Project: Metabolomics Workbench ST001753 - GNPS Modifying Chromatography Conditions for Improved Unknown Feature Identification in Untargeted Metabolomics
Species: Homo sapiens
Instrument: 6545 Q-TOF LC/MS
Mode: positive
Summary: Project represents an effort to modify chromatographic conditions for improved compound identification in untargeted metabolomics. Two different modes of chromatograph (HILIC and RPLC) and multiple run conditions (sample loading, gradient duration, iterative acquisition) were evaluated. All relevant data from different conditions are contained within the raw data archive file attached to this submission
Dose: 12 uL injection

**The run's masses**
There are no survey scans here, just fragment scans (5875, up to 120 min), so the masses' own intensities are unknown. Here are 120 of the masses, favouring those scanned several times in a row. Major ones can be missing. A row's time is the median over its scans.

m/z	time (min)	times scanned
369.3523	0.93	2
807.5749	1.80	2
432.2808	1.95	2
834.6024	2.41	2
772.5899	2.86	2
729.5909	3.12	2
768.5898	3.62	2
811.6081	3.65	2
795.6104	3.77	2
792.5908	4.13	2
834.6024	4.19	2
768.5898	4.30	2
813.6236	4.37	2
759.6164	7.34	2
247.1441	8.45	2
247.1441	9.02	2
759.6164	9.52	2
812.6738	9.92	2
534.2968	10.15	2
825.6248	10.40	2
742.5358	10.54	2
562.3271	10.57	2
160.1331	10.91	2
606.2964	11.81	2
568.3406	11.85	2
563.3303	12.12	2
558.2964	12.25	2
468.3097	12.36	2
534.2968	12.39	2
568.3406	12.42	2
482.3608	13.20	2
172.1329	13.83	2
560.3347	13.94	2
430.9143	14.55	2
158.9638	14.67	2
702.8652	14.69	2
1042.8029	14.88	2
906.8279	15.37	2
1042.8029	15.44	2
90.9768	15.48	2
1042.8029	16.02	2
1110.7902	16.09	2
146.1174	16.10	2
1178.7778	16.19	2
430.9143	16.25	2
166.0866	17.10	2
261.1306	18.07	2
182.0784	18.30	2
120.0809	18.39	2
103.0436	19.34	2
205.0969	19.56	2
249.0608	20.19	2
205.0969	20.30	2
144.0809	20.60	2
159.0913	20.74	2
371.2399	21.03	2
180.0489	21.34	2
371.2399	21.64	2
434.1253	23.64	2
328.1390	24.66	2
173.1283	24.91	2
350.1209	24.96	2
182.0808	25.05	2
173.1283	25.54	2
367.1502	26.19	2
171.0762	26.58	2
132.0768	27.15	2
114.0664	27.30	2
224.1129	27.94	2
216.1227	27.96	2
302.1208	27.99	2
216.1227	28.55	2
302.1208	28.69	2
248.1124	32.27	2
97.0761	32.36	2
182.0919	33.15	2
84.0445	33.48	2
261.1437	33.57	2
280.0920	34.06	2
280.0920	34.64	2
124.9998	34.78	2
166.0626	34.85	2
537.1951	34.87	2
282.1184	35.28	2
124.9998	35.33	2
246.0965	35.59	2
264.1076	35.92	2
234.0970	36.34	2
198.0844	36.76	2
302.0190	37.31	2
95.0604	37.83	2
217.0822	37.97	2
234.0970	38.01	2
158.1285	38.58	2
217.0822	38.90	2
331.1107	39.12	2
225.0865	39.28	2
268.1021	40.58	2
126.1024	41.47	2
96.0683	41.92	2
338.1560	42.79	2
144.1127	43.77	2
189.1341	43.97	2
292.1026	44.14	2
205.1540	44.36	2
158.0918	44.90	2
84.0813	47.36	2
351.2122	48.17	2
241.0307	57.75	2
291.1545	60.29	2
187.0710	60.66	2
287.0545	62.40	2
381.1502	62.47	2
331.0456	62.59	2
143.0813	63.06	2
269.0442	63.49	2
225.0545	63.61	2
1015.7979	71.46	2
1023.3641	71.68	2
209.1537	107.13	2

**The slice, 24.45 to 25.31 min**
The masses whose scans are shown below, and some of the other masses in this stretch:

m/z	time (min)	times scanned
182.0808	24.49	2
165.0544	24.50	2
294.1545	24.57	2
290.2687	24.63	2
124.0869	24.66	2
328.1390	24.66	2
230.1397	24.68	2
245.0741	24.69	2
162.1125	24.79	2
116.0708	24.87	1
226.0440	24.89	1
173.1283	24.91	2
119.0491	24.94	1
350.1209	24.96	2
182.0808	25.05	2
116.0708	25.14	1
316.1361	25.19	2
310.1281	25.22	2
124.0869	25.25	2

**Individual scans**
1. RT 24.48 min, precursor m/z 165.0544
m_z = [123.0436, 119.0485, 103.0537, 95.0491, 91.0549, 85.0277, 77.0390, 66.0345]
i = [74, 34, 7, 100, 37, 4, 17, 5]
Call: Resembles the [M+H-H2O]+ spectrum of Tropic acid (O=C(O)C(CO)c1ccccc1, m/z 149.0597); the precursor differs by +O. That gives C9H9O3+. Likely change: an extra oxygen (hydroxylated or oxidized form). The scaffold is a hypothesis.
Annotated peaks:
  77.0390: C6H5+ (loss of C3H4O3)
  91.0549: C7H7+ (loss of C2H2O3)
  95.0491: C6H7O+ (loss of C3H2O2)
  103.0537: C8H7+ (loss of CH2O3)
  119.0485: C8H7O+ (loss of CH2O2)
  123.0436: C7H7O2+ (loss of C2H2O)

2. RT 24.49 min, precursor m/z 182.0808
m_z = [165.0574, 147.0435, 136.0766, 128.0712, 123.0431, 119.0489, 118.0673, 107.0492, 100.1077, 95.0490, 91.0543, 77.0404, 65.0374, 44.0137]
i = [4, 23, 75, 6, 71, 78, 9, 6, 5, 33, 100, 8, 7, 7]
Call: Tyrosine, C9H11NO3, [M+H]+, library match (level 2). SMILES NC(Cc1ccc(O)cc1)C(=O)O Stereochemistry is not determined. Class: Organic acids and derivatives > Carboxylic acids and derivatives.
Annotated peaks:
  91.0543: C7H7+ benzyl/tropylium
  95.0490: C6H7O+ (loss of C3H5NO2)
  107.0492: C7H7O+ hydroxybenzyl
  119.0489: C8H7O+ (loss of CH5NO2)
  123.0431: C7H7O2+ (loss of C2H5NO)
  147.0435: C9H7O2+ (loss of H2O + NH3)

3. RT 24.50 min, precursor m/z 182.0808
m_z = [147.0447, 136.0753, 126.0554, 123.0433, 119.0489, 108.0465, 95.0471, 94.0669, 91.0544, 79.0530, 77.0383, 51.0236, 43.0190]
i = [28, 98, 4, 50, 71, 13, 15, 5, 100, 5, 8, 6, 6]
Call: Level 2: Tyrosine | C9H11NO3 | [M+H]+ | Oc1ccc(CC(N)C(=O)O)cc1 Isomers are not excluded. (Carboxylic acids and derivatives).
Annotated peaks:
  91.0544: C7H7+ benzyl/tropylium
  119.0489: C8H7O+ (loss of CH5NO2)
  123.0433: C7H7O2+ (loss of C2H5NO)
  136.0753: C8H10NO+ tyrosine immonium
  147.0447: C9H7O2+ (loss of H2O + NH3)

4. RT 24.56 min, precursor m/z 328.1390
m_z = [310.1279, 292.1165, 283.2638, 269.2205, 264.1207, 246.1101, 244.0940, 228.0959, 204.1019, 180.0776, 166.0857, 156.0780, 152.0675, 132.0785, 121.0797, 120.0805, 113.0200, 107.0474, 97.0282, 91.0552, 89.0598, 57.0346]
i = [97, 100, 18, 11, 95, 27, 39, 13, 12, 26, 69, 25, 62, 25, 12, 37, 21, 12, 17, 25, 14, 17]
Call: C15H22NO7+; most likely C15H21NO7 as [M+H]+. No structure assigned. Likely class: Carboxylic acids and derivatives.
Annotated peaks:
  89.0598: C4H9O2+
  97.0282: C5H5O2+
  120.0805: C8H10N+
  166.0857: C9H12NO2+
  180.0776: C10H12O3+•
  204.1019: C12H14NO2+
  244.0940: C11H16O6+•
  292.1165: C15H18NO5+ (loss of 2 H2O)
  310.1279: C15H20NO6+ (loss of H2O)

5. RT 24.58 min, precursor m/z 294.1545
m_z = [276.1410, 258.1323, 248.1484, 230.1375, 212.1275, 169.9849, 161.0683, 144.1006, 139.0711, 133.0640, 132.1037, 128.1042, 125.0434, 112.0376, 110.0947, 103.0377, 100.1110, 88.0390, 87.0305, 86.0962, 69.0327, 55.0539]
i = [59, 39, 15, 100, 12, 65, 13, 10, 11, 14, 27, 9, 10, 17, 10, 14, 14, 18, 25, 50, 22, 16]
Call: C12H24NO7+; most likely C12H23NO7 as [M+H]+. No structure assigned. Likely class: Carboxylic acids and derivatives.
Annotated peaks:
  55.0539: C4H7+
  69.0327: C4H5O+
  86.0962: C5H12N+
  88.0390: C3H6NO2+
  100.1110: C6H14N+
  125.0434: C3H9O5+
  133.0640: C9H9O+
  212.1275: C11H18NO3+
  230.1375: C11H20NO4+ (loss of CH2O2 + H2O)
  248.1484: C11H22NO5+ (loss of CH2O2)
  258.1323: C12H20NO5+ (loss of 2 H2O)

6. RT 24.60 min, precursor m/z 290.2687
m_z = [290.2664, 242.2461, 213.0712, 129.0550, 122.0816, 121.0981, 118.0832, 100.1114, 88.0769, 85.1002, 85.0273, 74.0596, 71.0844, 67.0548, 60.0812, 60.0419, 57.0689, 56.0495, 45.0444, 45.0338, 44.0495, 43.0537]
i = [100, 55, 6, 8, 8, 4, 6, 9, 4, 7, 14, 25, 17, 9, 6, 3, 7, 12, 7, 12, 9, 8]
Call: Fragments with one fitting formula: 122.0816 C4H12NO3+, 100.1114 C6H14N+, 85.1002 C6H13+, 74.0596 C3H8NO+, 67.0548 C5H7+, 60.0812 C3H10N+, 56.0495 C3H6N+, 45.0338 C2H5O+, 44.0495 C2H6N+, 43.0537 C3H7+.

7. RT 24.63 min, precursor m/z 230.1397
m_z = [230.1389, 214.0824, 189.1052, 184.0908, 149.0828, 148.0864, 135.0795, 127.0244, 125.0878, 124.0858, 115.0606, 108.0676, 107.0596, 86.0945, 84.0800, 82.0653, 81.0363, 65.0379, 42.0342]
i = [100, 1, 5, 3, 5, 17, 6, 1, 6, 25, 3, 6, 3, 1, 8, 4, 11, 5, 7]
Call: The ion is C12H16N5+. Likely class: Diazines. This scan alone may not settle the call.
Annotated peaks:
  42.0342: C2H4N+
  65.0379: C5H5+
  82.0653: C5H8N+
  84.0800: C5H10N+
  107.0596: C6H7N2+
  108.0676: C6H8N2+•
  124.0858: C6H10N3+
  135.0795: C7H9N3+•
  148.0864: C8H10N3+ (loss of C4H6N2)
  149.0828: C7H9N4+ (loss of C5H7N)
  230.1389: C12H16N5+ (precursor)

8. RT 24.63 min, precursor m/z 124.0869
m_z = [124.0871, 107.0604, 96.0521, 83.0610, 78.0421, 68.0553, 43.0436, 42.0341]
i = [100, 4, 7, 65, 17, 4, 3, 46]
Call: The ion is C6H10N3+.
Annotated peaks:
  42.0341: C2H4N+ (loss of C4H6N2)
  83.0610: C4H7N2+ (loss of C2H3N)
  107.0604: C6H7N2+ (loss of NH3)
  124.0871: C6H10N3+ (precursor)

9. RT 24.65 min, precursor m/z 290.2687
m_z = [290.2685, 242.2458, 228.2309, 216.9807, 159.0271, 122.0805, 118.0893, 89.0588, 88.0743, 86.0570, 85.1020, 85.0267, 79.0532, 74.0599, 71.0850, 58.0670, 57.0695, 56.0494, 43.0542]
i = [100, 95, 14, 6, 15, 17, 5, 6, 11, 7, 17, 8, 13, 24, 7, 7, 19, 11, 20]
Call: C16H36NO3+; most likely C16H35NO3 as [M+H]+. No structure assigned. This scan alone may not settle the call.
Annotated peaks:
  43.0542: C3H7+
  56.0494: C3H6N+
  57.0695: C4H9+
  71.0850: C5H11+
  74.0599: C3H8NO+
  79.0532: C6H7+
  85.1020: C6H13+
  122.0805: C4H12NO3+
  228.2309: C14H30NO+ (loss of C2H6O2)
  290.2685: C16H36NO3+ (precursor)
Structure candidates, most likely first:
  hydroxyhexadecanoate, CCCCCCCCCCCCCCC(O)C(=O)O as [M+NH4]+ (0.12)
  N,N-bis(2-hydroxyethyl)dodecan-1-amine oxide, CCCCCCCCCCCC[N+]([O-])(CCO)CCO as [M+H]+ (0.03)
  other (0.85)

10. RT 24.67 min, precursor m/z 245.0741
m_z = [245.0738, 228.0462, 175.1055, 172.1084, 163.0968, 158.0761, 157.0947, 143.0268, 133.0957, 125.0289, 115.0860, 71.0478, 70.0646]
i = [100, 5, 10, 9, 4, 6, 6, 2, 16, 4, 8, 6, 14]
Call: Mass differences fit NH3 to 228.0462. Fragments with one fitting formula: 115.0860 C5H11N2O+.

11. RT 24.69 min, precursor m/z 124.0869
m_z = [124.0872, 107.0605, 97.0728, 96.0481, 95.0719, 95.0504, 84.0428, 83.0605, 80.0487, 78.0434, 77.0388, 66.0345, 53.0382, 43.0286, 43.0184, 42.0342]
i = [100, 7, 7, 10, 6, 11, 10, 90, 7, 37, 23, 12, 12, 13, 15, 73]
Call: The ion is C6H10N3+.
Annotated peaks:
  42.0342: C2H4N+ (loss of C4H6N2)
  53.0382: C4H5+ (loss of C2H5N3)
  66.0345: C4H4N+ (loss of C2H6N2)
  83.0605: C4H7N2+ (loss of C2H3N)
  107.0605: C6H7N2+ (loss of NH3)
  124.0872: C6H10N3+ (precursor)

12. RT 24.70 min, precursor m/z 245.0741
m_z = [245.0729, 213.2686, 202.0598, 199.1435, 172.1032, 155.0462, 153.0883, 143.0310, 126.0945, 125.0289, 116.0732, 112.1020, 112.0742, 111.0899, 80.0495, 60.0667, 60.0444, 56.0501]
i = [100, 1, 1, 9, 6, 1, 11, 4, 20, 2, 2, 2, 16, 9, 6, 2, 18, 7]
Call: Fragments with one fitting formula: 80.0495 C5H6N+, 60.0444 C2H6NO+, 56.0501 C3H6N+.

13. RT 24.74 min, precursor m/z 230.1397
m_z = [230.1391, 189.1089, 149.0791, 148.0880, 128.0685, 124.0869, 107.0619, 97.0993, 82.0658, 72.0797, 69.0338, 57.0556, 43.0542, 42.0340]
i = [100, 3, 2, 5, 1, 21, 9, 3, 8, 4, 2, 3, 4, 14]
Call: Tentative composition C12H16N5+. This scan alone may not settle the call.
Annotated peaks:
  42.0340: C2H4N+
  43.0542: C3H7+
  72.0797: C4H10N+
  82.0658: C5H8N+
  124.0869: C6H10N3+
  230.1391: C12H16N5+ (precursor)

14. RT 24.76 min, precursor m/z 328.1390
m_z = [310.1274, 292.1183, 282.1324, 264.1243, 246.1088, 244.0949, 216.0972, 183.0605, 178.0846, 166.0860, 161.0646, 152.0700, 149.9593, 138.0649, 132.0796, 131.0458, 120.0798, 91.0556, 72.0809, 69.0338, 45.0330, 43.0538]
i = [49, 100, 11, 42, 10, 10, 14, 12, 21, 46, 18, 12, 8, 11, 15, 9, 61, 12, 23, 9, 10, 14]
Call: C15H22NO7+; most likely C15H21NO7 as [M+H]+. No structure assigned.
Annotated peaks:
  43.0538: C3H7+
  45.0330: C2H5O+
  69.0338: C4H5O+
  72.0809: C4H10N+
  120.0798: C8H10N+
  152.0700: C8H10NO2+
  166.0860: C9H12NO2+
  244.0949: C11H16O6+•
  282.1324: C14H20NO5+ (loss of CH2O2)
  292.1183: C15H18NO5+ (loss of 2 H2O)
  310.1274: C15H20NO6+ (loss of H2O)

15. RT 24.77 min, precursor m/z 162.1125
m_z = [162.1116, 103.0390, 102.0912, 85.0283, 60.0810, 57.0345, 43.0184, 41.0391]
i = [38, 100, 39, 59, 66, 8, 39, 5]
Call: The ion is C7H16NO3+. Likely class: Organonitrogen compounds.
Annotated peaks:
  41.0391: C3H5+
  43.0184: C2H3O+
  60.0810: C3H10N+
  85.0283: C4H5O2+
  102.0912: C5H12NO+ (loss of C2H4O2)
  103.0390: C4H7O3+ (loss of C3H9N)
  162.1116: C7H16NO3+ (precursor)

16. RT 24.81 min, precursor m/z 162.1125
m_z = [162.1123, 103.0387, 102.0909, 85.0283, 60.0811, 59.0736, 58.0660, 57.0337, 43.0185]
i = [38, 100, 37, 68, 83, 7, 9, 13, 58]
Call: The ion is C7H16NO3+. Likely class: Organonitrogen compounds.
Annotated peaks:
  43.0185: C2H3O+
  57.0337: C3H5O+
  58.0660: C3H8N+
  60.0811: C3H10N+
  85.0283: C4H5O2+
  102.0909: C5H12NO+ (loss of C2H4O2)
  103.0387: C4H7O3+ (loss of C3H9N)
  162.1123: C7H16NO3+ (precursor)

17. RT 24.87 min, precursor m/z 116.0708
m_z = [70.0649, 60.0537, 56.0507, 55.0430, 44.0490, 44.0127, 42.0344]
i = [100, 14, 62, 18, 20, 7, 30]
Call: The ion is C5H10NO2+.
Annotated peaks:
  42.0344: C2H4N+ (loss of C3H6O2)
  44.0127: CH2NO+ (loss of C4H8O)
  44.0490: C2H6N+ (loss of C3H4O2)
  70.0649: C4H8N+ (loss of CH2O2)

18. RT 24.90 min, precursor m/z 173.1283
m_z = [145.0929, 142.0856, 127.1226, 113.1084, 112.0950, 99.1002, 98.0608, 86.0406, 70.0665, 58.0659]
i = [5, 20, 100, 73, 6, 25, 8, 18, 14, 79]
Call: C8H17N2O2+; most likely C8H16N2O2 as [M+H]+. No structure assigned.
Annotated peaks:
  58.0659: C3H8N+
  98.0608: C5H8NO+ (loss of C3H9NO)
  127.1226: C7H15N2+ (loss of CH2O2)
  142.0856: C7H12NO2+ (loss of CH5N)

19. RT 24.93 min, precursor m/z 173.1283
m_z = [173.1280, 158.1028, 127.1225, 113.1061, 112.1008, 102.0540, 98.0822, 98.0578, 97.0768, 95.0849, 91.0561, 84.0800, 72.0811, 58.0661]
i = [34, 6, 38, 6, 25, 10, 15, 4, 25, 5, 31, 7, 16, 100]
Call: The ion is C8H17N2O2+. This scan alone may not settle the call.

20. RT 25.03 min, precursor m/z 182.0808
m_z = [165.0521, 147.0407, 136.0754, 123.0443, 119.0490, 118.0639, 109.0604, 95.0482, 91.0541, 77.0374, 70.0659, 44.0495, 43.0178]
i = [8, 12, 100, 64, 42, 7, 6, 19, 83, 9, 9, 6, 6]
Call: Level 2: Tyrosine | C9H11NO3 | [M+H]+ | NC(Cc1ccc(O)cc1)C(=O)O.
Annotated peaks:
  91.0541: C7H7+ (loss of C2H5NO3)
  95.0482: C6H7O+ (loss of C3H5NO2)
  119.0490: C8H7O+ (loss of CH5NO2)
  123.0443: C7H7O2+ (loss of C2H5NO)
  136.0754: C8H10NO+ (loss of CH2O2)

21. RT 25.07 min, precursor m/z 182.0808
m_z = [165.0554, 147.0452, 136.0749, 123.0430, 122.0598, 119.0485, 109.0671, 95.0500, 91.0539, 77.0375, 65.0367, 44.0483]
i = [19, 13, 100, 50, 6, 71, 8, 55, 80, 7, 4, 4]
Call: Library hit: Tyrosine; C9H11NO3; [M+H]+; c1cc(CC(N)C(=O)O)ccc1O. (Carboxylic acids and derivatives).
Annotated peaks:
  77.0375: C6H5+ phenyl
  91.0539: C7H7+ benzyl/tropylium
  95.0500: C6H7O+ (loss of C3H5NO2)
  119.0485: C8H7O+ (loss of CH5NO2)
  123.0430: C7H7O2+ (loss of C2H5NO)
  136.0749: C8H10NO+ tyrosine immonium
  165.0554: C9H9O3+ (loss of NH3)

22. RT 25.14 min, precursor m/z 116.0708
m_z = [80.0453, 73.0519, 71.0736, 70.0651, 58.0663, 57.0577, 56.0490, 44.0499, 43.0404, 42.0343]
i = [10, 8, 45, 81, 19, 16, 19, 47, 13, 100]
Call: The ion is C5H10NO2+.
Annotated peaks:
  42.0343: C2H4N+ (loss of C3H6O2)
  44.0499: C2H6N+ (loss of C3H4O2)
  56.0490: C3H6N+ (loss of C2H4O2)
  70.0651: C4H8N+ (loss of CH2O2)

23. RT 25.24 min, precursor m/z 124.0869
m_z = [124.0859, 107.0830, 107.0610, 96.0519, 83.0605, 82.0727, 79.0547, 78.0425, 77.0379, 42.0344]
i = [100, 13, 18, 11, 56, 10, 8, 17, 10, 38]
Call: The ion is C6H10N3+.
Annotated peaks:
  42.0344: C2H4N+ (loss of C4H6N2)
  83.0605: C4H7N2+ (loss of C2H3N)
  107.0610: C6H7N2+ (loss of NH3)
  124.0859: C6H10N3+ (precursor)

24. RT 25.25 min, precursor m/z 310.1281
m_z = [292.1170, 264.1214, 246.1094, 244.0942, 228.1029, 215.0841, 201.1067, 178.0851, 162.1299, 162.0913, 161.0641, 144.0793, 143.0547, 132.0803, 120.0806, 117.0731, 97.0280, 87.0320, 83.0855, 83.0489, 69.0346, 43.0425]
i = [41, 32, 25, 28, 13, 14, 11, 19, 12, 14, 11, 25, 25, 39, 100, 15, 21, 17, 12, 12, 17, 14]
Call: The ion is C15H20NO6+.
Annotated peaks:
  83.0489: C5H7O+
  83.0855: C6H11+
  97.0280: C5H5O2+
  120.0806: C8H10N+
  132.0803: C9H10N+
  162.0913: C10H12NO+
  178.0851: C10H12NO2+
  228.1029: C14H14NO2+
  244.0942: C11H16O6+•
  264.1214: C14H18NO4+ (loss of CH2O2)
  292.1170: C15H18NO5+ (loss of H2O)

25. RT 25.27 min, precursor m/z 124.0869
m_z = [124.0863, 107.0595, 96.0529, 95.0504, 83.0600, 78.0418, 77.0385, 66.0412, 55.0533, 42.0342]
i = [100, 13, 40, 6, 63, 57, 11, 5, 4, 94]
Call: The ion is C6H10N3+.
Annotated peaks:
  42.0342: C2H4N+ (loss of C4H6N2)
  55.0533: C4H7+ (loss of C2H3N3)
  83.0600: C4H7N2+ (loss of C2H3N)
  107.0595: C6H7N2+ (loss of NH3)
  124.0863: C6H10N3+ (precursor)

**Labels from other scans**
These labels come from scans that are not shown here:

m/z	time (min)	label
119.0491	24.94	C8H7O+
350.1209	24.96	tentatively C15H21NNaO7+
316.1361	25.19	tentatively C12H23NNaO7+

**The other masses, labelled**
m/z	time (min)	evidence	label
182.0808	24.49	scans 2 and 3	putatively Tyrosine, C9H11NO3 [M+H]+
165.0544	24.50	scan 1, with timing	probably [M+H-NH3]+ of the molecule that gives 182.0808 (putatively Tyrosine)
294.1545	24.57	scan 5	probably C12H23NO7 [M+H]+
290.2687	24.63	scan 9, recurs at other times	probably C16H35NO3 [M+H]+ (perhaps background, or a peak's tail)
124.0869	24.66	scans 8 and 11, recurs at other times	C6H10N3+ (perhaps background, or a peak's tail)
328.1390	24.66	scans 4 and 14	probably C15H21NO7 [M+H]+
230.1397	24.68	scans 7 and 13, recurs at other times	probably C12H16N5+ (perhaps background, or a peak's tail)
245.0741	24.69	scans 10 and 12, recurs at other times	no label (perhaps background, or a peak's tail)
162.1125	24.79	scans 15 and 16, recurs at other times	C7H16NO3+ (perhaps background, or a peak's tail)
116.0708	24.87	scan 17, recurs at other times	C5H10NO2+ (perhaps background, or a peak's tail)
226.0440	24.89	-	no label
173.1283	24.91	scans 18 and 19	probably C8H16N2O2 [M+H]+
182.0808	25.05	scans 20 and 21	putatively Tyrosine, C9H11NO3 [M+H]+
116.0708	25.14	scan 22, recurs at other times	C5H10NO2+ (perhaps background, or a peak's tail)
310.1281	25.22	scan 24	C15H20NO6+
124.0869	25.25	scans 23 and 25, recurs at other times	C6H10N3+ (perhaps background, or a peak's tail)

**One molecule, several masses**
- At 24.49 min, 2 masses probably come from one molecule, putatively Tyrosine (C9H11NO3): 182.0808 [M+H]+ and 165.0544 [M+H-NH3]+.